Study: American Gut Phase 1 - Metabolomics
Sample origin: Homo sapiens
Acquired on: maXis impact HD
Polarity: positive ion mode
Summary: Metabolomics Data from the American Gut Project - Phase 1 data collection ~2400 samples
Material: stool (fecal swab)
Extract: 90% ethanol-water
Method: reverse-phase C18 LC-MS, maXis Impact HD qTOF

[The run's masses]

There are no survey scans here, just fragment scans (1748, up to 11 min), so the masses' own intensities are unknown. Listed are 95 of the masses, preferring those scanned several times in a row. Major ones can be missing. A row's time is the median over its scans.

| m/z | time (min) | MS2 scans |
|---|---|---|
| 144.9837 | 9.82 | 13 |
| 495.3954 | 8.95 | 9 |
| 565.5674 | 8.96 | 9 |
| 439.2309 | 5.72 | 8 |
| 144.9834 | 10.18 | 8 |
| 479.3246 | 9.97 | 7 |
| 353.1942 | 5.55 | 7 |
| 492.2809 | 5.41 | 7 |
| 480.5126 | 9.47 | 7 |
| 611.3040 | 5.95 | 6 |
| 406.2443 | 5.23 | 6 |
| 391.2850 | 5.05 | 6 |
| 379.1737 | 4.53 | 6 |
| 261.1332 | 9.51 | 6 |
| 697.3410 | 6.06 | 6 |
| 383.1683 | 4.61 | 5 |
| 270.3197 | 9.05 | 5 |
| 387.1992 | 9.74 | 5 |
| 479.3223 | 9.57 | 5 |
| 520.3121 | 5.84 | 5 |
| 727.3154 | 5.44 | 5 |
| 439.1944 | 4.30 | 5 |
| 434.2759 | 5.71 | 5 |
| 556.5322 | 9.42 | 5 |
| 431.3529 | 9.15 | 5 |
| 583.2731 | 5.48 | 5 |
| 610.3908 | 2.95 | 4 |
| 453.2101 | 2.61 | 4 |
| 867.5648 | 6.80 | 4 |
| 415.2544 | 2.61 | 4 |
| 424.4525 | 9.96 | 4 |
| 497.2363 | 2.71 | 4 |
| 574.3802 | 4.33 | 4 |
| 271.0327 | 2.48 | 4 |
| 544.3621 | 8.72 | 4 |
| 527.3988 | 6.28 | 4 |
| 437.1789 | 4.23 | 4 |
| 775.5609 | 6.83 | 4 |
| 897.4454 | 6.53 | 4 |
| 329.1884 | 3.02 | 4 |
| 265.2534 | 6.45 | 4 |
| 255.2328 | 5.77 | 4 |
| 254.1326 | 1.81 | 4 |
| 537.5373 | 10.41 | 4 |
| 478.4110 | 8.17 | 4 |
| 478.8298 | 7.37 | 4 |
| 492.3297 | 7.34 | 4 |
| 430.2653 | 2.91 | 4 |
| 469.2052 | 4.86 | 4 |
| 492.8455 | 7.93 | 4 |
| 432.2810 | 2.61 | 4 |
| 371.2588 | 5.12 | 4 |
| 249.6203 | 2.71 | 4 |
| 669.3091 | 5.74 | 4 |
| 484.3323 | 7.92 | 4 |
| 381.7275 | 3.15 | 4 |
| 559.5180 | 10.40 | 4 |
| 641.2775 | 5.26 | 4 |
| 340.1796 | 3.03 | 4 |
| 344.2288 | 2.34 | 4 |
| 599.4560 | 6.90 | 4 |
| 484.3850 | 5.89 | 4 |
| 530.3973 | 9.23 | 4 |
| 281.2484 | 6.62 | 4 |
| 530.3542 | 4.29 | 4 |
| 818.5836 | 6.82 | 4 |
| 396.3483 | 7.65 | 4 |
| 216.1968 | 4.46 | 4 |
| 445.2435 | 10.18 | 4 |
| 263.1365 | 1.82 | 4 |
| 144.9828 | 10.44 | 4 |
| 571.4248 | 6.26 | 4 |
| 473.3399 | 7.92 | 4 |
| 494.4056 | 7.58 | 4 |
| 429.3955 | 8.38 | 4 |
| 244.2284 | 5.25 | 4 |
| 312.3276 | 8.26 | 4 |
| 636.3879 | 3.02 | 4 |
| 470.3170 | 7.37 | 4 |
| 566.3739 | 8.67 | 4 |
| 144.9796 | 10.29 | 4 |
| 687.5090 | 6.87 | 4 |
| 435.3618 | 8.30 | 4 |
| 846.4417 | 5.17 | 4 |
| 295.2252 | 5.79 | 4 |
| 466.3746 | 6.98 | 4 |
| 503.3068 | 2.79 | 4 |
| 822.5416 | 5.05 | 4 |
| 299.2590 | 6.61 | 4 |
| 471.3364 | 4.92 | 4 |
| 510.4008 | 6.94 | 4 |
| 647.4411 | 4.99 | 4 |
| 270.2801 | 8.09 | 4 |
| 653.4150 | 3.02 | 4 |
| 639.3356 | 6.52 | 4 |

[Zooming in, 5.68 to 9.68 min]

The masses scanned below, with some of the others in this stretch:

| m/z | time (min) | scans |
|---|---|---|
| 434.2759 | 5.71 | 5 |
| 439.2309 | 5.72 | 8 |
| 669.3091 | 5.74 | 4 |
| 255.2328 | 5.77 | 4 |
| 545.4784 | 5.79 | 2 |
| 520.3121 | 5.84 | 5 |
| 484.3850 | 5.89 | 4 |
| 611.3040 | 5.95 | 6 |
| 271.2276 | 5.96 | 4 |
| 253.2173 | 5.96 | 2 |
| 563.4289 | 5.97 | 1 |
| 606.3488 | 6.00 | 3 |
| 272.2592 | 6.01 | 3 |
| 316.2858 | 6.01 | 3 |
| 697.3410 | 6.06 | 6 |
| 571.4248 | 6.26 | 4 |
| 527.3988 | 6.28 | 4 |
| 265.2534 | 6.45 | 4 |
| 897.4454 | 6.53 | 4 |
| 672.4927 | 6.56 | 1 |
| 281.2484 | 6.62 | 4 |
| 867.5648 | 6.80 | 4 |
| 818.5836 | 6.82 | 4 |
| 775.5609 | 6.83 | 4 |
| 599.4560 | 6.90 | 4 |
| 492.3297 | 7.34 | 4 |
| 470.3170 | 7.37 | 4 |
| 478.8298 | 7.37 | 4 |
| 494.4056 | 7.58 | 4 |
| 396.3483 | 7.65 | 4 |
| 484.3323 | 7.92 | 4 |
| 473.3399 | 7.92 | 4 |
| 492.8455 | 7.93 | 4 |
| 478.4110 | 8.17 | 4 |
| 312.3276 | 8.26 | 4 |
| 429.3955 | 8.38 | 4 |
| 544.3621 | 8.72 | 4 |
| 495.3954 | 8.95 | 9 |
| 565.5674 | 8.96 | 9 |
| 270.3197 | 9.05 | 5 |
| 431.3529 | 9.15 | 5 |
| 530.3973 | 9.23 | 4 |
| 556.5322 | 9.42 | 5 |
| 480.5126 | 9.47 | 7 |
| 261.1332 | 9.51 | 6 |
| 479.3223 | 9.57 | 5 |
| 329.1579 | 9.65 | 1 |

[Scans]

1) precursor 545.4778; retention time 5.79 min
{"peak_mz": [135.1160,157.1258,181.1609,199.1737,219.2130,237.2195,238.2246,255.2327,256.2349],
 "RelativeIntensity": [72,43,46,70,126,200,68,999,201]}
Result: Ranked ion formulas (unconfirmed): C32H65O6+, score 0.51. The first would be C32H64O6 as [M+H]+. Assuming C32H65O6+: fragments: 255.2327 C16H31O2+, 237.2195 C16H29O+, 135.1160 C10H15+. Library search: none.

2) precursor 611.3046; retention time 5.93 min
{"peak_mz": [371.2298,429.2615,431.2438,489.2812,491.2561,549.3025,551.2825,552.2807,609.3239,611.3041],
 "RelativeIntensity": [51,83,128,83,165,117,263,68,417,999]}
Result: Precursor loses C2H4O2 to 551.2825. Best ion formula, uncertain: C29H48NaO12+. A better scan would help confirm this.

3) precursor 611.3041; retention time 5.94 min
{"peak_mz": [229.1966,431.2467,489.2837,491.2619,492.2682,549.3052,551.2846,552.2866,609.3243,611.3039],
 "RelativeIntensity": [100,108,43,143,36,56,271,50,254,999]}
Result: Precursor loses C2H4O2 to 551.2846. Best ion formula, uncertain: C29H48NaO12+. A better scan would help confirm this. Confidence 0.81.

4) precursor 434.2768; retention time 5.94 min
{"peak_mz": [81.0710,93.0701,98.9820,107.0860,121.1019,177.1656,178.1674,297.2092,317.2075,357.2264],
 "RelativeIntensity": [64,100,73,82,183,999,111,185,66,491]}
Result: Ion C21H40NO8+, likely [M+NH4]+ of C21H36O8; structure open. Some main peaks are unassigned, so the spectrum may be mixed.

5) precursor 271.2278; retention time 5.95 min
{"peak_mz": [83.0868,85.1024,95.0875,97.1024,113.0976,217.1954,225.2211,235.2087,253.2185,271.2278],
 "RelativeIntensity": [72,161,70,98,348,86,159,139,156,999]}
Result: Precursor loses CH2O2 to 225.2211, 3 H2O to 217.1954. Composition C16H31O3+; not identified further. A better scan would help confirm this.

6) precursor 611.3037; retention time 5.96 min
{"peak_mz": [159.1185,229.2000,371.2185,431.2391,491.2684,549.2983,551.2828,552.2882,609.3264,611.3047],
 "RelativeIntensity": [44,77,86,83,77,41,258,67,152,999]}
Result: Precursor loses C2H4O2 to 551.2828, C6H12O6 to 431.2391. Best ion formula, uncertain: C29H48NaO12+. A better scan would help confirm this. Confidence 0.81.

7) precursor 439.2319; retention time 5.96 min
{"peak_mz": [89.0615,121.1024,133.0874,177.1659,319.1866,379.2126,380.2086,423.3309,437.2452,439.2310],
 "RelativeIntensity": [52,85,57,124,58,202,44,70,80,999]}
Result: Comes out with scan 4, and the two masses fit one molecule, C21H36O8, as [M+NH4]+ there and [M+Na]+ here. So this ion is probably C21H36NaO8+.

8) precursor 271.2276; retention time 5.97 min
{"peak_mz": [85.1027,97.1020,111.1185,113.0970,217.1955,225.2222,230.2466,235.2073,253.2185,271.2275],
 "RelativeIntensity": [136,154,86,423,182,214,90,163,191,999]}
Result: Precursor loses 2 H2O to 235.2073, CH2O2 to 225.2222, 3 H2O to 217.1955. Composition C16H31O3+; not identified further. A better scan would help confirm this.

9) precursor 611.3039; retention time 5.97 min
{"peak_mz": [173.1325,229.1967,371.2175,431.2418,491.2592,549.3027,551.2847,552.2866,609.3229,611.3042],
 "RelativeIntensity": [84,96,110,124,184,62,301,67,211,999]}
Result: Precursor loses C6H12O6 to 431.2418. Best ion formula, uncertain: C29H48NaO12+. A better scan would help confirm this. Confidence 0.82.

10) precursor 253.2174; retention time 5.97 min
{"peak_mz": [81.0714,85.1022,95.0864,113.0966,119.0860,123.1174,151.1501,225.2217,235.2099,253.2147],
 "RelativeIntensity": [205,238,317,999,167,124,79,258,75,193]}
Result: Precursor loses CO to 225.2217. Best ion formula, uncertain: C16H29O2+. Confidence 0.58.

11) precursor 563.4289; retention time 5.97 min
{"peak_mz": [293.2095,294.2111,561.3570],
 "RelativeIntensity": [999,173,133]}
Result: Best ion formula, uncertain: C32H60NaO6+. Confidence 0.79.

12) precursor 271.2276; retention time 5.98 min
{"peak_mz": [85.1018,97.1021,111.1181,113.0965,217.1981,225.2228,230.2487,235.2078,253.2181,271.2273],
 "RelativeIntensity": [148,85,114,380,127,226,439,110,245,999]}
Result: Precursor loses CH2O2 to 225.2228. Composition C16H31O3+; not identified further. A better scan would help confirm this.

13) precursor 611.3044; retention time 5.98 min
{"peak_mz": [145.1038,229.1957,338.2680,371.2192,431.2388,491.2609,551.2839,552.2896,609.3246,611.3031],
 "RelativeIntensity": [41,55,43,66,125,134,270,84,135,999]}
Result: Precursor loses C2H4O2 to 551.2839, C6H12O6 to 431.2388. Best ion formula, uncertain: C29H48NaO12+. A better scan would help confirm this. Confidence 0.76.

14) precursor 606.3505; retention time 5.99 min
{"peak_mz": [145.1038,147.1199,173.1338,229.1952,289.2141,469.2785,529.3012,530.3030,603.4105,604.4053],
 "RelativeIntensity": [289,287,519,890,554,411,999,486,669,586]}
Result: Best ion formula, uncertain: C29H52NO12+. A better scan would help confirm this.

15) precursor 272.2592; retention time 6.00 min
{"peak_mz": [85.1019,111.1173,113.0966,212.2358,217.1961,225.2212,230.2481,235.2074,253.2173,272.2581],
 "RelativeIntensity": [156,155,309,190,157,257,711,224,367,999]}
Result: Precursor loses C2H2O to 230.2481. Composition C16H34NO2+; not identified further. A better scan would help confirm this. Confidence 0.96.

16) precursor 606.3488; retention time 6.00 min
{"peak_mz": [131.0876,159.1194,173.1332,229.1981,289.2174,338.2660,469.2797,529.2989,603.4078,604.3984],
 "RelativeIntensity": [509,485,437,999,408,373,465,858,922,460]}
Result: Best ion formula, uncertain: C29H52NO12+. A better scan would help confirm this.

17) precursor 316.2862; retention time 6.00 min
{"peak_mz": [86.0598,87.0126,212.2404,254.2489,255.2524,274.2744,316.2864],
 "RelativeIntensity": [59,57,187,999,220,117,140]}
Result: Precursor loses C2H2O to 274.2744. Composition C18H38NO3+; not identified further. A better scan would help confirm this. Confidence 0.90.
Chance of each structure for C18H37NO3 [M+H]+:
  N-[2-(2-hydroxyethoxy)ethyl]tetradecanamide, CCCCCCCCCCCCCC(=O)NCCOCCO, p=11%
  something else, p=89%

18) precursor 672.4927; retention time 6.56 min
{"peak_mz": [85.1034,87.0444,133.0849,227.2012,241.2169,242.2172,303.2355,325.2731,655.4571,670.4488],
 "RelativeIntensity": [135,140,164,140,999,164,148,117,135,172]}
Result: Best ion formula, uncertain: C33H70NO12+. The call may need more than this one scan. Confidence 0.61.
Chance of each structure for C33H66O12 [M+NH4]+:
  CCCCCCCCCCCCCOCCOCCOCCOCCOCCOCCOCCOCCOCCOCC(=O)O, p=33%
  something else, p=67%

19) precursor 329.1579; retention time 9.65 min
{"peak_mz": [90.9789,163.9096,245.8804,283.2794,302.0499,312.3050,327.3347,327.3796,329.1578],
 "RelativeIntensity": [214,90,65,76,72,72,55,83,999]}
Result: [M+Na]+ of C15H22N4O3; best candidate, uncertain: Propentofylline, CCCn1cnc2c1c(=O)n(CCCCC(C)=O)c(=O)n2C.

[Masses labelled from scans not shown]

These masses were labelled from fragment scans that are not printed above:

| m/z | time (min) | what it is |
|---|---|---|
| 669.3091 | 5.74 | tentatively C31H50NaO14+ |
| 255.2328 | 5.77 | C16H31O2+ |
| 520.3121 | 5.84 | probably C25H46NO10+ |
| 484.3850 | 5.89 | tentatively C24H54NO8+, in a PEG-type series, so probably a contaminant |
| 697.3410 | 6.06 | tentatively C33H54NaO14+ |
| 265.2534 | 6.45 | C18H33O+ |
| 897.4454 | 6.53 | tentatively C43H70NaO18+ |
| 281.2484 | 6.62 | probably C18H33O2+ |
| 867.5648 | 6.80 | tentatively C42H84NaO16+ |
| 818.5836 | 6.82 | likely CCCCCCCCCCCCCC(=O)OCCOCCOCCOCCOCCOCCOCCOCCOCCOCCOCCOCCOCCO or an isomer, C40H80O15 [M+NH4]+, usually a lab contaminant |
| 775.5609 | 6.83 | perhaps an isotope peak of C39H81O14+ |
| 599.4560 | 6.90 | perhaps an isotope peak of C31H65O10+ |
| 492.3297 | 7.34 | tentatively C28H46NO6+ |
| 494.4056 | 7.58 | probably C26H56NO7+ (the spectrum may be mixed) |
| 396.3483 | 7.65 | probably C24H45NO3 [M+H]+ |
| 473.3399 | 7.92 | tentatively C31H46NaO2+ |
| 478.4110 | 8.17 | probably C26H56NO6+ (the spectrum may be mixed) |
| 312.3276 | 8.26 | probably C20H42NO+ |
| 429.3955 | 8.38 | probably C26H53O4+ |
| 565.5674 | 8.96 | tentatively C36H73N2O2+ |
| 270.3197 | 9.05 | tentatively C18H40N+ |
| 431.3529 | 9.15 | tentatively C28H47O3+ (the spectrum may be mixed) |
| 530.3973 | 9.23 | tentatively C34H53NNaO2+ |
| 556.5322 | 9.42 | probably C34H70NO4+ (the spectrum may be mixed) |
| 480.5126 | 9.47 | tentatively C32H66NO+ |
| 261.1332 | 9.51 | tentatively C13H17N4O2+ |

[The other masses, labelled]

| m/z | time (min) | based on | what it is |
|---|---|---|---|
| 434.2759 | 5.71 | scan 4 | probably C21H36O8 [M+NH4]+ (the spectrum may be mixed) |
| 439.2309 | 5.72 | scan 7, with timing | probably [M+Na]+ of the molecule that gives 434.2759 (C21H36O8) |
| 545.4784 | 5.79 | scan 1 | unknown |
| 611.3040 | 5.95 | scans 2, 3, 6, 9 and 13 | tentatively C29H48NaO12+ |
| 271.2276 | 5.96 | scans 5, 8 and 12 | probably C16H31O3+ |
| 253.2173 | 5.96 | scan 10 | tentatively C16H29O2+ |
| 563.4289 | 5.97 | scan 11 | tentatively C32H60NaO6+ |
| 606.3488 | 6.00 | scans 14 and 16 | tentatively C29H52NO12+ |
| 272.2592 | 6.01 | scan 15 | probably C16H34NO2+ |
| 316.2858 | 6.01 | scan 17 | probably C18H38NO3+ |
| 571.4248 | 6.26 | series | likely an ethoxylated polymer, in a series 44.026 Da apart in neutral mass |
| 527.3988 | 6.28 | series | likely an ethoxylated polymer, in a series 44.026 Da apart in neutral mass |
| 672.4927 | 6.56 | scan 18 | tentatively C33H70NO12+ |
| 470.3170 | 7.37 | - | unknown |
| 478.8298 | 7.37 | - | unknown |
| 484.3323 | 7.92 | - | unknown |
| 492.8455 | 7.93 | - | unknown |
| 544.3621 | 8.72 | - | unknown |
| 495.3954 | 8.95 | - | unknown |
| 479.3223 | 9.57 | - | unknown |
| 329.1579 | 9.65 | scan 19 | tentatively Propentofylline, C15H22N4O3 [M+Na]+ |

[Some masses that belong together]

- At 5.71 min, 2 masses probably come from one molecule, C21H36O8: 434.2759 [M+NH4]+ and 439.2309 [M+Na]+.